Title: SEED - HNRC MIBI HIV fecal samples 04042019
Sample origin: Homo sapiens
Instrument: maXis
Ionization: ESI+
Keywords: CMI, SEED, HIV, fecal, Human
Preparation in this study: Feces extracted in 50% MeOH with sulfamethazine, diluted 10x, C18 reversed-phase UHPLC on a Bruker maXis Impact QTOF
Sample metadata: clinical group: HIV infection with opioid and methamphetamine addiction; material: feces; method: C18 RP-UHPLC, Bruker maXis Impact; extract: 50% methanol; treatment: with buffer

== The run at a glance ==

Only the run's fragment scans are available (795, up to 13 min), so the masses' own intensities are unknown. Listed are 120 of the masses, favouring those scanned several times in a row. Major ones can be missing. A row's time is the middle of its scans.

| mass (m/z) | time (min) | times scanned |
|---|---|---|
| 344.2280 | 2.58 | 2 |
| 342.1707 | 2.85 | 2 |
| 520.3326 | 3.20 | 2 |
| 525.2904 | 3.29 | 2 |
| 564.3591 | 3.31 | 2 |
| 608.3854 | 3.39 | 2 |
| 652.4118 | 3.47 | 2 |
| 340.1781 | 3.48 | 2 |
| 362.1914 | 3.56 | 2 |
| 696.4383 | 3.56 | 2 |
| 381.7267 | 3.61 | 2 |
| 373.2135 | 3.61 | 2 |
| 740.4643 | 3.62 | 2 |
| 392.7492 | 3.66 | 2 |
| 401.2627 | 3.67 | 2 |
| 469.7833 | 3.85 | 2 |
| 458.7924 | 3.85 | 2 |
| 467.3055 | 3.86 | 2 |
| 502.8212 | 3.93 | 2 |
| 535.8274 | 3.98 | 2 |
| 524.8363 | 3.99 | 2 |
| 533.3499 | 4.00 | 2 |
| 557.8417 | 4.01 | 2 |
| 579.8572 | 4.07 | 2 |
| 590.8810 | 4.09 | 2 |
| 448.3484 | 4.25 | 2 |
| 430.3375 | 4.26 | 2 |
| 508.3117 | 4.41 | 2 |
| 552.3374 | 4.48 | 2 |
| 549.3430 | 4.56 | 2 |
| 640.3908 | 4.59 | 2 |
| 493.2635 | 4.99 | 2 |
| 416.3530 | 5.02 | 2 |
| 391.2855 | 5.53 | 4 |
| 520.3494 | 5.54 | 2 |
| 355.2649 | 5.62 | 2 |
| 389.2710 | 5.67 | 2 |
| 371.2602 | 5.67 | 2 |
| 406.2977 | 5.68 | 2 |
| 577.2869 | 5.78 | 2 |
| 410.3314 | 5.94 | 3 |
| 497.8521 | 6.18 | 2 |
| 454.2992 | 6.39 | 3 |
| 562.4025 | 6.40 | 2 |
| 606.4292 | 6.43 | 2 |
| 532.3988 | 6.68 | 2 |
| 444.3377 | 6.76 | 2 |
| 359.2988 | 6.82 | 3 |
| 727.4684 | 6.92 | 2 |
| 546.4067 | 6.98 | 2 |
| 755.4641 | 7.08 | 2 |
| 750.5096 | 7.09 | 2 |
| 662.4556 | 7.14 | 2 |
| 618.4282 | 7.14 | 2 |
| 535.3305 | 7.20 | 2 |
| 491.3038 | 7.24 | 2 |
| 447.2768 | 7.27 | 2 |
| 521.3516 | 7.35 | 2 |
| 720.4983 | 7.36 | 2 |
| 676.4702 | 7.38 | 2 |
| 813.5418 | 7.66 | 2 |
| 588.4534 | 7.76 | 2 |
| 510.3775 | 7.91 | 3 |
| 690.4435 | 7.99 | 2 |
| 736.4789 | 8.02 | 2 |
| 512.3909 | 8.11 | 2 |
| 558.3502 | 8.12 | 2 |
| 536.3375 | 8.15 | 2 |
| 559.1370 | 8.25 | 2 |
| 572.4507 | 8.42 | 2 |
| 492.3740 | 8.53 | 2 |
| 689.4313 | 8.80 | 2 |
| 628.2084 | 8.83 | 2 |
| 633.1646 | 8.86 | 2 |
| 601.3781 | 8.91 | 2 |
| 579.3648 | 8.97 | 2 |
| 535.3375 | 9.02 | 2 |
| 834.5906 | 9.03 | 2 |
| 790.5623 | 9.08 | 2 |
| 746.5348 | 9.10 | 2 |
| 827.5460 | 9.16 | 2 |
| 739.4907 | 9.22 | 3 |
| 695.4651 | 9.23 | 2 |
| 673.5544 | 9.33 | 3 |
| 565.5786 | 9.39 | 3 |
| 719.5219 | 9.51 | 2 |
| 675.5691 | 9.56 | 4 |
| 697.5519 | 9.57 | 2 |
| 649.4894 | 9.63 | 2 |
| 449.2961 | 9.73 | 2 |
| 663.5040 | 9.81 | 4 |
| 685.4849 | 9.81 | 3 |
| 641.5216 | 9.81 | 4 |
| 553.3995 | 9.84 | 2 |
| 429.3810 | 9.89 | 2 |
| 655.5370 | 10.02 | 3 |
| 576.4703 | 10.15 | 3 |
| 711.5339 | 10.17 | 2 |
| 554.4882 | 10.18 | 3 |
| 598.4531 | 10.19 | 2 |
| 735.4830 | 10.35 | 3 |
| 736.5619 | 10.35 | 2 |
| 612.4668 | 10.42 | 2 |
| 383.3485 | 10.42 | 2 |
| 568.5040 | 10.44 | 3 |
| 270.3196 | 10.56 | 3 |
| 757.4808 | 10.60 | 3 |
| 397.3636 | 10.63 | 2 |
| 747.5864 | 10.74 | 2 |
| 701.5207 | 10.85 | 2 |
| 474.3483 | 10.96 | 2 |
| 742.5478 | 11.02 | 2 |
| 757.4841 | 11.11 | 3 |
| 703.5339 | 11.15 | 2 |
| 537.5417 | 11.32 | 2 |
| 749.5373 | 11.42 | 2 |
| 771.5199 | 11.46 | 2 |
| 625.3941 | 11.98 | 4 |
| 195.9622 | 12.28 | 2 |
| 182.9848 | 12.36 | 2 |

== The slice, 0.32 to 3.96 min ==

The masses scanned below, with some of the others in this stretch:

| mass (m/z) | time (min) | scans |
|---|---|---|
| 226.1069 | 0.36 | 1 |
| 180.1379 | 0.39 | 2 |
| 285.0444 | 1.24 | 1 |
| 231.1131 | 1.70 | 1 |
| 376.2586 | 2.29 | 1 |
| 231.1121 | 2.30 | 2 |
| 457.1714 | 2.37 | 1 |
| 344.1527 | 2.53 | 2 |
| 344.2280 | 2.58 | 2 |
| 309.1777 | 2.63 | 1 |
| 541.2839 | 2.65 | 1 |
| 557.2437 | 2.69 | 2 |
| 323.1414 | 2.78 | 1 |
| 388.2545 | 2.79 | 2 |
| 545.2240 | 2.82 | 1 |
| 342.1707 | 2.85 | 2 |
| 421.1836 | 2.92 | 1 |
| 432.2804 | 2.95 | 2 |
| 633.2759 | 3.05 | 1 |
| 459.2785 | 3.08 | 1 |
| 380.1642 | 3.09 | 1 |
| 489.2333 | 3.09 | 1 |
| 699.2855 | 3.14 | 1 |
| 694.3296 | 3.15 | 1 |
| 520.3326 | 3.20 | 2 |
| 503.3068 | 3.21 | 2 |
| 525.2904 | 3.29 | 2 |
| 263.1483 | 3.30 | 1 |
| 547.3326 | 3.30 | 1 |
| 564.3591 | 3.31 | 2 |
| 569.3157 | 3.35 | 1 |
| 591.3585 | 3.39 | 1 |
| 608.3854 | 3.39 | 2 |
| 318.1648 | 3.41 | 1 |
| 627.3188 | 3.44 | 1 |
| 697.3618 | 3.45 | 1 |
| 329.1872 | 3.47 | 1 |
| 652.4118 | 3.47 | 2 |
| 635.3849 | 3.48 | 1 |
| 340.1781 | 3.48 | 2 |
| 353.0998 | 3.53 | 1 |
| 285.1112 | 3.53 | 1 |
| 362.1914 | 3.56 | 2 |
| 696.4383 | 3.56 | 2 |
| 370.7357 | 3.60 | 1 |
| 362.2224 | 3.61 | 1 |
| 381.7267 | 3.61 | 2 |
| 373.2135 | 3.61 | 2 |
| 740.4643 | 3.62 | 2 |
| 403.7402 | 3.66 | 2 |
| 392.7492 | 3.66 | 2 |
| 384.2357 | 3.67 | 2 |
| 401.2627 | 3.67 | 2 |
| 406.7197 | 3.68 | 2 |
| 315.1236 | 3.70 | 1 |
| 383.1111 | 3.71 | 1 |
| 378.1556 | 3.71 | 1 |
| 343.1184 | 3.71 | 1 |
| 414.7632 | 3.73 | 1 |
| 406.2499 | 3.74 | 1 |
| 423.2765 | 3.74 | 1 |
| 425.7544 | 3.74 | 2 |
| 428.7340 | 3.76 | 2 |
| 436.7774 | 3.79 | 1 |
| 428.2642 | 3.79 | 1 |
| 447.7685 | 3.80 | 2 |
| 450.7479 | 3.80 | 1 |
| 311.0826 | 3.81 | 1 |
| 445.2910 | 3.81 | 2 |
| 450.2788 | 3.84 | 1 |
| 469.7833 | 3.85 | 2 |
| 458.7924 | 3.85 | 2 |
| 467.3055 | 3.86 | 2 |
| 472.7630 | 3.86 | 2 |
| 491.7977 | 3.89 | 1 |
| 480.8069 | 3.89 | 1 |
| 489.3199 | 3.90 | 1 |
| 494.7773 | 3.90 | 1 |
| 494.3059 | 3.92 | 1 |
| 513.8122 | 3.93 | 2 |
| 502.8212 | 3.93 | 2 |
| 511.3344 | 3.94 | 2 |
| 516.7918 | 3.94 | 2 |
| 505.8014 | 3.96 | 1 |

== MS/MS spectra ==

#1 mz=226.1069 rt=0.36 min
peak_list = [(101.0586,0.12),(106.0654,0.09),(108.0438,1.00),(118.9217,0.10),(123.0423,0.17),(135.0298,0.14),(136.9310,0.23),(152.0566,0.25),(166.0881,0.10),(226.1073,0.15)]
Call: Best ion formula, uncertain: C11H16NO4+. Confidence 0.76.
Fragment ions:
m/z 101.0586 C5H9O2+ loss of C6H7NO2
m/z 106.0654 C7H8N+ loss of C4H8O4
m/z 108.0438 C6H6NO+ loss of C5H10O3
m/z 226.1073 C11H16NO4+ (precursor)

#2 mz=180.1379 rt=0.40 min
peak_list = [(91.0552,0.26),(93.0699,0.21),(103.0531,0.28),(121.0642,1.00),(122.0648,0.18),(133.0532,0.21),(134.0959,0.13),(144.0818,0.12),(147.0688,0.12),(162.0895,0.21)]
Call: Composition C11H18NO+; not identified further. Confidence 0.92.
Fragment ions:
m/z 91.0552 C7H7+ loss of C4H11NO
m/z 93.0699 C7H9+ loss of C4H9NO
m/z 103.0531 C8H7+
m/z 121.0642 C8H9O+ loss of C3H9N
m/z 134.0959 C9H12N+ loss of C2H6O

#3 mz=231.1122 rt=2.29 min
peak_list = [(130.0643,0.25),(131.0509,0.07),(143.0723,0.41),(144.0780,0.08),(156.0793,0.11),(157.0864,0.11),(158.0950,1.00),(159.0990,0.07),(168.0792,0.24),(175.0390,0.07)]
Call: [M+H]+ of Tetrahydroharman-3-carboxylic acid (C13H14N2O2); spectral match. CC1NC(C(=O)O)Cc2c1[nH]c1ccccc21.
Fragment ions:
m/z 130.0643 C9H8N+ indolylmethyl (quinolinium)
m/z 143.0723 C10H9N+•
m/z 156.0793 C11H10N+ loss of C2H5NO2
m/z 158.0950 C11H12N+ loss of C2H3NO2
m/z 168.0792 C12H10N+ loss of CH5NO2

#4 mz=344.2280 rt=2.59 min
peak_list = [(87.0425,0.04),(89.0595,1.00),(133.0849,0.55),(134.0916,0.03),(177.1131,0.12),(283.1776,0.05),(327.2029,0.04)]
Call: C14H30O8, seen as [M+NH4]+; assigned to heptaethylene glycol, OCCOCCOCCOCCOCCOCCOCCO. Confidence 0.96.
Fragment ions:
m/z 89.0595 C4H9O2+ (*CCOCCO)
m/z 133.0849 C6H13O3+ (*CCOCCOCCO)
m/z 177.1131 C8H17O4+ (*CCOCCOCCOCCO)
Candidates for C14H30O8 [M+NH4]+, with the chance of each:
heptaethylene glycol, OCCOCCOCCOCCOCCOCCOCCO: 0.96
something else: 0.04

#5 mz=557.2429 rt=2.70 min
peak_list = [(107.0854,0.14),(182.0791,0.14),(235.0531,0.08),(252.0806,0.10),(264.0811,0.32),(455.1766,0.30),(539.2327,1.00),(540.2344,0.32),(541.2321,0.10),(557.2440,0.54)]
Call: Ion C28H37N4O6S+, likely [M+H]+ of C28H36N4O6S; structure open. Confidence 0.87.
Fragment ions:
m/z 107.0854 C8H11+
m/z 455.1766 C23H27N4O4S+ loss of C5H10O2
m/z 539.2327 C28H35N4O5S+ loss of H2O
m/z 557.2440 C28H37N4O6S+ (precursor)

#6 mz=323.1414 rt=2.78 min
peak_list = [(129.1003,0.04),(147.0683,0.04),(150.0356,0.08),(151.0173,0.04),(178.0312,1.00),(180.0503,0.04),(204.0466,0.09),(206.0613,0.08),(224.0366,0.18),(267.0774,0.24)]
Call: Ion C16H23N2O3S+, likely [M+H]+ of C16H22N2O3S; structure open. Confidence 0.78.
Fragment ions:
m/z 150.0356 C8H8NS+ loss of C8H15NO3
m/z 178.0312 C9H8NOS+ loss of C7H15NO2
m/z 204.0466 C11H10NOS+ loss of C5H13NO2
m/z 206.0613 C11H12NOS+ loss of C5H11NO2
m/z 224.0366 C10H10NO3S+ loss of C6H13N
m/z 267.0774 C12H15N2O3S+ loss of C4H8

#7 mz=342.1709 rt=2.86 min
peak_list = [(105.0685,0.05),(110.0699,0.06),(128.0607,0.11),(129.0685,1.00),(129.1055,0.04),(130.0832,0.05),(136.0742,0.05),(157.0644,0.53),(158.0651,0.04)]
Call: Composition C20H24NO4+; not identified further. Confidence 1.00.
Fragment ions:
m/z 105.0685 C8H9+
m/z 128.0607 C10H8+•
m/z 129.0685 C10H9+
m/z 136.0742 C8H10NO+
m/z 157.0644 C11H9O+ loss of C9H15NO3

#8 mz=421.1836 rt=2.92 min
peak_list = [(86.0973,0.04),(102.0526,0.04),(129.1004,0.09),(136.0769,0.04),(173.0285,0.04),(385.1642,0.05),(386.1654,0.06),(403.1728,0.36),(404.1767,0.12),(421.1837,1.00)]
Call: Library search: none. Formula: undetermined. Precursor loses H2O to 403.1728. Low-mass fragments fit 86.0973 C5H12N+.

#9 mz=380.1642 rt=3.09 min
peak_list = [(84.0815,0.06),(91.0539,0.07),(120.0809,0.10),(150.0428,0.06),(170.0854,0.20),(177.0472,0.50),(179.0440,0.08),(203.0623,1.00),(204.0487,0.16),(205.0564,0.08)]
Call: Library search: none. Formula: undetermined. Low-mass fragments fit 120.0809 C8H10N+, 91.0539 C7H7+, 84.0815 C5H10N+.

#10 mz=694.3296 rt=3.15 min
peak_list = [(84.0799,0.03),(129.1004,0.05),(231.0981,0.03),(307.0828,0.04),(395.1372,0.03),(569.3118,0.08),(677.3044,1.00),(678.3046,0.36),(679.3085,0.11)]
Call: Best ion formula, uncertain: C26H57NNaO16S+. Another ion of the same compound would help confirm this. Confidence 0.83.
Fragment ions:
m/z 569.3118 C24H50NaO13+ loss of C2H7NO3S
m/z 677.3044 C26H54NaO16S+ loss of NH3

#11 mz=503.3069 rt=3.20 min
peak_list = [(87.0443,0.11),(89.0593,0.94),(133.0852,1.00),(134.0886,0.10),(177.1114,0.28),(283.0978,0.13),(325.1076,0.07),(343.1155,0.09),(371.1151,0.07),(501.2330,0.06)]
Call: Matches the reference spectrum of undecaethylene glycol. Formula C22H46O12, ion [M+H]+, structure OCCOCCOCCOCCOCCOCCOCCOCCOCCOCCOCCO.
Fragment ions:
m/z 87.0443 C4H7O2+
m/z 89.0593 C4H9O2+ (*CCOCCO)
m/z 133.0852 C6H13O3+ (*CCOCCOCCO)
m/z 177.1114 C8H17O4+ (*CCOCCOCCOCCO)

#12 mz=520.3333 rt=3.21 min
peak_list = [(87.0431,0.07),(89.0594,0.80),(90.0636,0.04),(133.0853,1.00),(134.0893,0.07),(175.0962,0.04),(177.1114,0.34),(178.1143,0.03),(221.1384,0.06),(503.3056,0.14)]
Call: Appears at about the same time as scan 11, and together they fit one molecule, C22H46O12, as [M+H]+ there and [M+NH4]+ here. [M+NH4]+, C22H46O12, C(COCCO)OCCOCCOCCOCCOCCOCCOCCOCCOCCO, undecaethylene glycol [level 2].
Fragment ions:
m/z 87.0431 C4H7O2+
m/z 89.0594 C4H9O2+ (*CCOCCO)
m/z 133.0853 C6H13O3+ (*CCOCCOCCO)
m/z 175.0962 C8H15O4+
m/z 177.1114 C8H17O4+ (*CCOCCOCCOCCO)
m/z 221.1384 C10H21O5+ (*CCOCCOCCOCCOCCO)
m/z 503.3056 C22H47O12+ loss of NH3

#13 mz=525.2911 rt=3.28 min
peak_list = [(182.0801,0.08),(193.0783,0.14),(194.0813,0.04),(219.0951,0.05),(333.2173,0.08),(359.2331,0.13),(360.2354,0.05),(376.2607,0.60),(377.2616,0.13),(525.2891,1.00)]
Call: Best ion formula, uncertain: C22H46NaO12+. Another ion of the same compound would help confirm this.

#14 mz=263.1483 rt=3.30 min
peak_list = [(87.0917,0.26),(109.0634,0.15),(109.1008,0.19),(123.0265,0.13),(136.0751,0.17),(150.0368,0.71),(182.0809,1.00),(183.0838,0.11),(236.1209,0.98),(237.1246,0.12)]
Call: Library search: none. Formula: undetermined. Low-mass fragments fit 109.1008 C8H13+, 87.0917 C4H11N2+.

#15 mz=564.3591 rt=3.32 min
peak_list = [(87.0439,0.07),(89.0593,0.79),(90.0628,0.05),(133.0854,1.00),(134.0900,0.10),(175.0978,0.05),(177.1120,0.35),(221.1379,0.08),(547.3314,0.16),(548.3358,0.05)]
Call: C24H50O13, seen as [M+NH4]+. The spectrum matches dodecaethylene glycol, OCCOCCOCCOCCOCCOCCOCCOCCOCCOCCOCCOCCO (MSI level 2).
Fragment ions:
m/z 87.0439 C4H7O2+
m/z 89.0593 C4H9O2+ (*CCOCCO)
m/z 133.0854 C6H13O3+ (*CCOCCOCCO)
m/z 177.1120 C8H17O4+ (*CCOCCOCCOCCO)
m/z 221.1379 C10H21O5+ (*CCOCCOCCOCCOCCO)
m/z 547.3314 C24H51O13+ loss of NH3

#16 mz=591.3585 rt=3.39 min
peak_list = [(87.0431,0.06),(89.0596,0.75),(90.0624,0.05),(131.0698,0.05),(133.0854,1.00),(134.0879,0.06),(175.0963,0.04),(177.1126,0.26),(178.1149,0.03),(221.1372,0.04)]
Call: [M+H]+ of HO-PEG13-OH (C26H54O14); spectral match. C(COCCOCCOCCOCCOCCO)OCCOCCOCCOCCOCCOCCOCCO.
Fragment ions:
m/z 87.0431 C4H7O2+
m/z 89.0596 C4H9O2+ (*CCOCCO)
m/z 131.0698 C6H11O3+
m/z 133.0854 C6H13O3+ (*CCOCCOCCO)
m/z 175.0963 C8H15O4+
m/z 177.1126 C8H17O4+ (*CCOCCOCCOCCO)
m/z 221.1372 C10H21O5+ (*CCOCCOCCOCCOCCO)

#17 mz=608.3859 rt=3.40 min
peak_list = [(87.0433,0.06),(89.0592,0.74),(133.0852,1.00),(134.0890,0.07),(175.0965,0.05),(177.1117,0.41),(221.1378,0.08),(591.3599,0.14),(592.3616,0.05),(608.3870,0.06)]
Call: Elutes with scan 16, and together they fit one molecule, C26H54O14, as [M+H]+ there and [M+NH4]+ here. Tentative: HO-PEG13-OH (C26H54O14, [M+NH4]+), OCCOCCOCCOCCOCCOCCOCCOCCOCCOCCOCCOCCOCCO, or a close isomer.
Fragment ions:
m/z 87.0433 C4H7O2+
m/z 89.0592 C4H9O2+
m/z 133.0852 C6H13O3+
m/z 177.1117 C8H17O4+
m/z 221.1378 C10H21O5+
m/z 608.3870 C26H58NO14+ (precursor)

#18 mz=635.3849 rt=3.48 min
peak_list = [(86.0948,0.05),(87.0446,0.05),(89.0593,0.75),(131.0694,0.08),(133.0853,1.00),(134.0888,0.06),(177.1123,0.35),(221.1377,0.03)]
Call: [M+H]+ of C28H58O15, probably HO-PEG14-OH, OCCOCCOCCOCCOCCOCCOCCOCCOCCOCCOCCOCCOCCOCCO. Confidence 0.81.
Fragment ions:
m/z 87.0446 C4H7O2+
m/z 89.0593 C4H9O2+ (*CCOCCO)
m/z 131.0694 C6H11O3+
m/z 133.0853 C6H13O3+ (*CCOCCOCCO)
m/z 177.1123 C8H17O4+ (*CCOCCOCCOCCO)
Candidates for C28H58O15 [M+H]+, with the chance of each:
HO-PEG14-OH, OCCOCCOCCOCCOCCOCCOCCOCCOCCOCCOCCOCCOCCOCCO: 0.81
something else: 0.19

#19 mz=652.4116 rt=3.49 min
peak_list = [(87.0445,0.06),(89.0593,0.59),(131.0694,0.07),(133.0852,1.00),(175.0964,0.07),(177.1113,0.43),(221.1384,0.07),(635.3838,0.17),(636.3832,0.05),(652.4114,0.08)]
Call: Elutes with scan 18, and the two masses fit one molecule, C28H58O15, as [M+H]+ there and [M+NH4]+ here. Tentative: HO-PEG14-OH (C28H58O15, [M+NH4]+), O(CCOCCO)CCOCCOCCOCCOCCOCCOCCOCCOCCOCCOCCOCCO, or a close isomer.
Fragment ions:
m/z 87.0445 C4H7O2+
m/z 89.0593 C4H9O2+
m/z 131.0694 C6H11O3+
m/z 133.0852 C6H13O3+
m/z 175.0964 C8H15O4+
m/z 177.1113 C8H17O4+
m/z 221.1384 C10H21O5+
m/z 652.4114 C28H62NO15+ (precursor)

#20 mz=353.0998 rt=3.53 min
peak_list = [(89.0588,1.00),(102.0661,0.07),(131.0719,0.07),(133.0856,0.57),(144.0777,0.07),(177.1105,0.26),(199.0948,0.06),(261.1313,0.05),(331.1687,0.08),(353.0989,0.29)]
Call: Best ion formula, uncertain: C18H18NaO6+. Another ion of the same compound would help confirm this. Confidence 0.88.
Fragment ions:
m/z 89.0588 C4H9O2+
m/z 133.0856 C6H13O3+
m/z 353.0989 C18H18NaO6+ (precursor)

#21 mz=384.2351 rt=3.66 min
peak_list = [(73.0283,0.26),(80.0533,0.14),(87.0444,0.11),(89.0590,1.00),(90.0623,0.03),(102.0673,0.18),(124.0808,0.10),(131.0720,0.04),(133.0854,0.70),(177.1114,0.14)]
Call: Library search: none. Formula: undetermined. Low-mass fragments fit 89.0590 C4H9O2+, 87.0444 C4H7O2+, 73.0283 C3H5O2+.

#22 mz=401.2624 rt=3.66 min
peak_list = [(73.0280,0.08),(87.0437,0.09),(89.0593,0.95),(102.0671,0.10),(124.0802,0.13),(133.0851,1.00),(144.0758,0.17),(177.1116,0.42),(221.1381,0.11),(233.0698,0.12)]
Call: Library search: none. Formula: undetermined. Low-mass fragments fit 144.0758 C5H10N3O2+, 89.0593 C4H9O2+, 87.0437 C4H7O2+, 73.0280 C3H5O2+.

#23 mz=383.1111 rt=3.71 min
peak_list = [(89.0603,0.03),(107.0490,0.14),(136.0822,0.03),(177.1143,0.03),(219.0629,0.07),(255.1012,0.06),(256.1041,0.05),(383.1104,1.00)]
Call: Best ion formula, uncertain: C19H20NaO7+. Confidence 0.56.
Fragment ions:
m/z 89.0603 C4H9O2+
m/z 107.0490 C7H7O+
m/z 219.0629 C10H12NaO4+ loss of C9H8O3
m/z 255.1012 C16H15O3+ loss of C3H5NaO4
m/z 383.1104 C19H20NaO7+ (precursor)

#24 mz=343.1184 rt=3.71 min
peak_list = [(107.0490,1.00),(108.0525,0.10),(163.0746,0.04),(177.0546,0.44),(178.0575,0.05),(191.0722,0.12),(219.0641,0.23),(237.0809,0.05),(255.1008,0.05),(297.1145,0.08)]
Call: Ion C19H19O6+, likely [M+H]+ of C19H18O6; structure open. Confidence 0.86.
Fragment ions:
m/z 107.0490 C7H7O+
m/z 177.0546 C10H9O3+ loss of C9H10O3
m/z 219.0641 C12H11O4+ loss of C7H8O2
m/z 255.1008 C16H15O3+ loss of C3H4O3

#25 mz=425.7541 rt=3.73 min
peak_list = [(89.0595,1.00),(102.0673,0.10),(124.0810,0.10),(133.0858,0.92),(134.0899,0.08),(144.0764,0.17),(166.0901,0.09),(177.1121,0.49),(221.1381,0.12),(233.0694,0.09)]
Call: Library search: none. Formula: undetermined. Low-mass fragments fit 89.0595 C4H9O2+.

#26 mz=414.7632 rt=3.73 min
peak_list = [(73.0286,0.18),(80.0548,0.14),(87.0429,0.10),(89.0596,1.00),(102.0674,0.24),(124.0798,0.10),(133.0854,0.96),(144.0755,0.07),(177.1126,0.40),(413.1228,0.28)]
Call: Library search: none. Formula: undetermined. Low-mass fragments fit 144.0755 C5H10N3O2+, 89.0596 C4H9O2+, 87.0429 C4H7O2+, 73.0286 C3H5O2+.

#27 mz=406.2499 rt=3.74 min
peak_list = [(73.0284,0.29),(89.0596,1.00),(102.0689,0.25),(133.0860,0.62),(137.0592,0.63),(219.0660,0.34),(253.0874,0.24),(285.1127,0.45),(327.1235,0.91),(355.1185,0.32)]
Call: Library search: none. Formula: undetermined. Low-mass fragments fit 89.0596 C4H9O2+, 73.0284 C3H5O2+.

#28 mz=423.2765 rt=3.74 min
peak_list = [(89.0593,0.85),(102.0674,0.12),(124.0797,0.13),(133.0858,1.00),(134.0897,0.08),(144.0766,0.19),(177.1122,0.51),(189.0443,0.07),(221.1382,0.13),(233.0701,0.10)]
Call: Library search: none. Ranked ion formulas (unconfirmed): C24H39O6+, score 0.23. Low-mass fragments fit 89.0593 C4H9O2+.

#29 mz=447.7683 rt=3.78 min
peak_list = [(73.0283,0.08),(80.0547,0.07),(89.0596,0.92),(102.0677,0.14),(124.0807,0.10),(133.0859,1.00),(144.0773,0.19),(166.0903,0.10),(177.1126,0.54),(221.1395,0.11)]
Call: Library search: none. Formula: undetermined. Low-mass fragments fit 89.0596 C4H9O2+, 73.0283 C3H5O2+.

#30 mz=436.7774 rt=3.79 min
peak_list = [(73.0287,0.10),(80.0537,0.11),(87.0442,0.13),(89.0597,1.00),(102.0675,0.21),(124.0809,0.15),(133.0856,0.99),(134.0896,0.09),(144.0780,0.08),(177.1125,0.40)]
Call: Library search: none. Formula: undetermined. Low-mass fragments fit 89.0597 C4H9O2+, 87.0442 C4H7O2+, 73.0287 C3H5O2+.

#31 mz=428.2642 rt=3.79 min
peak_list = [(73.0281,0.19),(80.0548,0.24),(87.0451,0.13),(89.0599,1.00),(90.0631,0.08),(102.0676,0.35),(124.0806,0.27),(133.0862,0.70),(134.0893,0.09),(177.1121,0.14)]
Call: Best ion formula, uncertain: C22H38NO7+. This spectrum alone may not be enough to confirm it. Confidence 0.52.
Fragment ions:
m/z 73.0281 C3H5O2+
m/z 87.0451 C4H7O2+
m/z 89.0599 C4H9O2+
m/z 133.0862 C6H13O3+
m/z 177.1121 C8H17O4+

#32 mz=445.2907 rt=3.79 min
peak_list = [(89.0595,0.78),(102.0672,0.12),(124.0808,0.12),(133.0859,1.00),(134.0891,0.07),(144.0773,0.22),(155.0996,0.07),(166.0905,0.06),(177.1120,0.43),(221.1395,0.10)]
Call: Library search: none. Ranked ion formulas (unconfirmed): C22H41N2O7+, score 0.15. Low-mass fragments fit 89.0595 C4H9O2+.

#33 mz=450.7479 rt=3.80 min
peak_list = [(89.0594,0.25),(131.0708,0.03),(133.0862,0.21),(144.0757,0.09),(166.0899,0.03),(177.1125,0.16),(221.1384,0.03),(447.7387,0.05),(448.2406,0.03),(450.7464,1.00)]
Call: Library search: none. Formula: undetermined. Low-mass fragments fit 144.0757 C5H10N3O2+, 89.0594 C4H9O2+.

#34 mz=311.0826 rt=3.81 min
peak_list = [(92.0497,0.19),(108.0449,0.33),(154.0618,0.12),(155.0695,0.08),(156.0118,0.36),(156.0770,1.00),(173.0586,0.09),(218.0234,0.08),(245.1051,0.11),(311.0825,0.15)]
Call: [M+H]+ of C12H14N4O4S, probably Sulfadimethoxine, COc1cc(NS(=O)(=O)c2ccc(N)cc2)nc(OC)n1. Confidence 0.79.
Fragment ions:
m/z 92.0497 C6H6N+ (*c1ccc(N)cc1)
m/z 108.0449 C6H6NO+
m/z 154.0618 C6H8N3O2+ (*Nc1cc(OC)nc(OC)n1)
m/z 155.0695 C8H11O3+ loss of C4H4N4OS
m/z 156.0118 C6H6NO2S+ (*S(=O)(=O)c1ccc(N)cc1)
m/z 156.0770 C6H10N3O2+ (*Nc1cc(OC)nc(OC)n1)
m/z 218.0234 C6H8N3O4S+ (*S(=O)(=O)Nc1cc(OC)nc(OC)n1)
m/z 311.0825 C12H15N4O4S+ (precursor)
Candidates for C12H14N4O4S [M+H]+, with the chance of each:
Sulfadimethoxine, COc1cc(NS(=O)(=O)c2ccc(N)cc2)nc(OC)n1: 0.79
sulphamoprine, COc1cc(OC)nc(NS(=O)(=O)c2ccc(N)cc2)n1: 0.09
Sulfadoxine, COc1ncnc(NS(=O)(=O)c2ccc(N)cc2)c1OC: 0.05
something else: 0.07

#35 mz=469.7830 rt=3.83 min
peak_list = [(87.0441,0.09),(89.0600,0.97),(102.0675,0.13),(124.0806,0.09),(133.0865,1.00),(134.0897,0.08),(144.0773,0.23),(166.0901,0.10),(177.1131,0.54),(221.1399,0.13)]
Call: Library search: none. Formula: undetermined. Low-mass fragments fit 89.0600 C4H9O2+, 87.0441 C4H7O2+.

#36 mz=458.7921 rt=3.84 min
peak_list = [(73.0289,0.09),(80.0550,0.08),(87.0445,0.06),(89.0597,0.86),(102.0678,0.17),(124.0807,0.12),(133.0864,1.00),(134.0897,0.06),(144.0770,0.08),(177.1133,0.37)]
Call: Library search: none. Formula: undetermined. Low-mass fragments fit 89.0597 C4H9O2+, 87.0445 C4H7O2+, 73.0289 C3H5O2+.

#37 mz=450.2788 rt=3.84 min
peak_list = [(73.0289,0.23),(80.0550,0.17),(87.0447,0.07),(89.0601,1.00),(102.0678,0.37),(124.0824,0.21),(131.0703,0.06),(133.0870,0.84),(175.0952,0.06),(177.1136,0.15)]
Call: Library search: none. Formula: undetermined. Low-mass fragments fit 89.0601 C4H9O2+, 87.0447 C4H7O2+, 73.0289 C3H5O2+.

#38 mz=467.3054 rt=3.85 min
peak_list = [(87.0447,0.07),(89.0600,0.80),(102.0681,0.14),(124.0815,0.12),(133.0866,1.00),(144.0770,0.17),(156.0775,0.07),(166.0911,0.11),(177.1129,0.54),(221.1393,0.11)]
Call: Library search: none. Formula: undetermined. Low-mass fragments fit 89.0600 C4H9O2+, 87.0447 C4H7O2+.

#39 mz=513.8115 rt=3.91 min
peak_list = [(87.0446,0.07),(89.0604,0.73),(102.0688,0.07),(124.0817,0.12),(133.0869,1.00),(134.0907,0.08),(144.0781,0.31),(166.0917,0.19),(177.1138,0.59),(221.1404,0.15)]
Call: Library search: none. Formula: undetermined. Low-mass fragments fit 89.0604 C4H9O2+, 87.0446 C4H7O2+.

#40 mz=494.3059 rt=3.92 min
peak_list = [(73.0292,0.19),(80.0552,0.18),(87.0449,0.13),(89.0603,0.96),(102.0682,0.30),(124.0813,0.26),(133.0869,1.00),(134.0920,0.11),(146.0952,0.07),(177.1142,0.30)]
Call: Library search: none. Formula: undetermined. Low-mass fragments fit 89.0603 C4H9O2+, 87.0449 C4H7O2+, 73.0292 C3H5O2+.

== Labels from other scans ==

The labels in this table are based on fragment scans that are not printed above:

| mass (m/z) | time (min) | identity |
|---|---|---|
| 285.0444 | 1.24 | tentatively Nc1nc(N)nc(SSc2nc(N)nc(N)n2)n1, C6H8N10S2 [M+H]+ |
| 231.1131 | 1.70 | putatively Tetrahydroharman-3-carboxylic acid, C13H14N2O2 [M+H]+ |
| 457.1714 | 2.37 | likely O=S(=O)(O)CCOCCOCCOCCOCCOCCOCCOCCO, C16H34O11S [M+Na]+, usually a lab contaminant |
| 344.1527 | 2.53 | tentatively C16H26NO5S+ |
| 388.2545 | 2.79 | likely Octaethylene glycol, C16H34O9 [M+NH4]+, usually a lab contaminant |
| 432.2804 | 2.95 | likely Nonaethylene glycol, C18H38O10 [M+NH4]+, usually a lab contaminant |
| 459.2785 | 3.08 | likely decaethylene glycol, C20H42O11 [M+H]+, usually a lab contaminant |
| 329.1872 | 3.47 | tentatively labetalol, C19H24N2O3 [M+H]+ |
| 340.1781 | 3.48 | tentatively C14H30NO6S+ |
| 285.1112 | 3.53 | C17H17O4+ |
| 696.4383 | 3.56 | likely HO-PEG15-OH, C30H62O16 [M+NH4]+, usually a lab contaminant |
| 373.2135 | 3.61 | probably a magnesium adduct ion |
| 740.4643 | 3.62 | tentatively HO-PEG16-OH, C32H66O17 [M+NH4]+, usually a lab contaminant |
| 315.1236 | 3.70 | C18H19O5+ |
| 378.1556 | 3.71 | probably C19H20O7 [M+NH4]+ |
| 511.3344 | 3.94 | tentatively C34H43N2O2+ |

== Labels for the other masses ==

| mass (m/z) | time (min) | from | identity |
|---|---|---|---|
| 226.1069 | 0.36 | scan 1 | tentatively C11H16NO4+ |
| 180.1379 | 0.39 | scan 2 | C11H18NO+ |
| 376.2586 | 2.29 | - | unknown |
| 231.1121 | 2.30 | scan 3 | putatively Tetrahydroharman-3-carboxylic acid, C13H14N2O2 [M+H]+ |
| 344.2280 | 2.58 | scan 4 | heptaethylene glycol, C14H30O8 [M+NH4]+, usually a lab contaminant |
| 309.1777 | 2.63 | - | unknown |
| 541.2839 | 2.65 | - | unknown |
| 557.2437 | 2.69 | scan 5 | probably C28H36N4O6S [M+H]+ |
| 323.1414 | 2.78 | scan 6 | probably C16H22N2O3S [M+H]+ |
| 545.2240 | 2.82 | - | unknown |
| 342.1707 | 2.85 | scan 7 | C20H24NO4+ |
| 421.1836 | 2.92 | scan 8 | unknown |
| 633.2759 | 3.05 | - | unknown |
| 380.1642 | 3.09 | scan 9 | unknown |
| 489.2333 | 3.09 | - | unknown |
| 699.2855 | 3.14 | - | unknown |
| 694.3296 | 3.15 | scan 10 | tentatively C26H57NNaO16S+ |
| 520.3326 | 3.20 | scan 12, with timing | probably [M+NH4]+ of the molecule that gives 503.3068 (putatively undecaethylene glycol), usually a lab contaminant |
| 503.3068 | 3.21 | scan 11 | putatively undecaethylene glycol, C22H46O12 [M+H]+, usually a lab contaminant |
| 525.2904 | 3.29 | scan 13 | tentatively C22H46NaO12+ |
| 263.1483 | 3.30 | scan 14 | unknown |
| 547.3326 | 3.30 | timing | probably [M+H]+ of the molecule that gives 564.3591 (putatively dodecaethylene glycol), usually a lab contaminant |
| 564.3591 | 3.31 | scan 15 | putatively dodecaethylene glycol, C24H50O13 [M+NH4]+, usually a lab contaminant |
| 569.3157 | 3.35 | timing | probably [M+Na]+ of the molecule that gives 564.3591 (putatively dodecaethylene glycol), usually a lab contaminant |
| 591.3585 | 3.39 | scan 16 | putatively HO-PEG13-OH, C26H54O14 [M+H]+, usually a lab contaminant |
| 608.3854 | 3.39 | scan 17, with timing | probably [M+NH4]+ of the molecule that gives 591.3585 (putatively HO-PEG13-OH), usually a lab contaminant |
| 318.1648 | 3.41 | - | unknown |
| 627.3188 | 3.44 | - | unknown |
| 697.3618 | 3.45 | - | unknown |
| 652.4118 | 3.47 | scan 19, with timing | probably [M+NH4]+ of the molecule that gives 635.3849 (likely HO-PEG14-OH), usually a lab contaminant |
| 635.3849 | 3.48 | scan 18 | likely HO-PEG14-OH, C28H58O15 [M+H]+, usually a lab contaminant |
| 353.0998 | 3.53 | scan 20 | tentatively C18H18NaO6+ |
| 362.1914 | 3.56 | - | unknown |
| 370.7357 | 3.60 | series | probably a PEG-type polymer or detergent, one of a series with steps of C2H4O |
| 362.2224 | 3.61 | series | probably a PEG-type polymer or detergent, one of a series with steps of C2H4O |
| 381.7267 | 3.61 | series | probably a PEG-type polymer or detergent, one of a series with steps of C2H4O |
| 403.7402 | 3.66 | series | probably a PEG-type polymer or detergent, one of a series with steps of C2H4O |
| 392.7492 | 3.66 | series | probably a PEG-type polymer or detergent, one of a series with steps of C2H4O |
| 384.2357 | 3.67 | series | probably a PEG-type polymer or detergent, one of a series with steps of C2H4O |
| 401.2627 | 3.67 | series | probably a PEG-type polymer or detergent, one of a series with steps of C2H4O |
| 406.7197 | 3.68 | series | probably a PEG-type polymer or detergent, one of a series with steps of C2H4O |
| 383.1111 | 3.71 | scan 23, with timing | probably [M+Na]+ of the molecule that gives 378.1556 (C19H20O7) |
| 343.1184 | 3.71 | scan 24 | probably C19H18O6 [M+H]+ |
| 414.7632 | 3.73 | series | probably a PEG-type polymer or detergent, one of a series with steps of C2H4O |
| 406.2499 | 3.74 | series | probably a PEG-type polymer or detergent, one of a series with steps of C2H4O |
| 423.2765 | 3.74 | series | probably a PEG-type polymer or detergent, one of a series with steps of C2H4O |
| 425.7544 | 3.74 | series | probably a PEG-type polymer or detergent, one of a series with steps of C2H4O |
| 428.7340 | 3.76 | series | probably a PEG-type polymer or detergent, one of a series with steps of C2H4O |
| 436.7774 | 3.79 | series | probably a PEG-type polymer or detergent, one of a series with steps of C2H4O |
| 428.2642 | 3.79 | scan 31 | tentatively C22H38NO7+, in a PEG-type series, so probably a contaminant |
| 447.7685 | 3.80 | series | probably a PEG-type polymer or detergent, one of a series with steps of C2H4O |
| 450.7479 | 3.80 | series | probably a PEG-type polymer or detergent, one of a series with steps of C2H4O |
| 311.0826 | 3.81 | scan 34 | likely Sulfadimethoxine, C12H14N4O4S [M+H]+, often an added standard |
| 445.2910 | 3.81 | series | probably a PEG-type polymer or detergent, one of a series with steps of C2H4O |
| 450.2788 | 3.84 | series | probably a PEG-type polymer or detergent, one of a series with steps of C2H4O |
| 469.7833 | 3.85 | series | probably a PEG-type polymer or detergent, one of a series with steps of C2H4O |
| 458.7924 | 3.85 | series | probably a PEG-type polymer or detergent, one of a series with steps of C2H4O |
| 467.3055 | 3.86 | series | probably a PEG-type polymer or detergent, one of a series with steps of C2H4O |
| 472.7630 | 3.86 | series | probably a PEG-type polymer or detergent, one of a series with steps of C2H4O |
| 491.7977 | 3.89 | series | probably a PEG-type polymer or detergent, one of a series with steps of C2H4O |
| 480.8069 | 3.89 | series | probably a PEG-type polymer or detergent, one of a series with steps of C2H4O |
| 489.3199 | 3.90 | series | probably a PEG-type polymer or detergent, one of a series with steps of C2H4O |
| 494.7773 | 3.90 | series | probably a PEG-type polymer or detergent, one of a series with steps of C2H4O |
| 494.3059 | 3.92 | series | probably a PEG-type polymer or detergent, one of a series with steps of C2H4O |
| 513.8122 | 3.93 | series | probably a PEG-type polymer or detergent, one of a series with steps of C2H4O |
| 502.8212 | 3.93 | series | probably a PEG-type polymer or detergent, one of a series with steps of C2H4O |
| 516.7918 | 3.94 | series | probably a PEG-type polymer or detergent, one of a series with steps of C2H4O |
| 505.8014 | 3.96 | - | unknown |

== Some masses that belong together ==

- At 3.21 min, 2 masses probably come from one molecule, putatively undecaethylene glycol (C22H46O12), usually a lab contaminant: 503.3068 [M+H]+ and 520.3326 [M+NH4]+.
- At 3.31 min, 3 masses probably come from one molecule, putatively dodecaethylene glycol (C24H50O13), usually a lab contaminant: 564.3591 [M+NH4]+, 547.3326 [M+H]+ and 569.3157 [M+Na]+.
- At 3.39 min, 2 masses probably come from one molecule, putatively HO-PEG13-OH (C26H54O14), usually a lab contaminant: 591.3585 [M+H]+ and 608.3854 [M+NH4]+.
- At 3.48 min, 2 masses probably come from one molecule, likely HO-PEG14-OH (C28H58O15), usually a lab contaminant: 635.3849 [M+H]+ and 652.4118 [M+NH4]+.
- At 3.71 min, 2 masses probably come from one molecule, C19H20O7: 378.1556 [M+NH4]+ and 383.1111 [M+Na]+.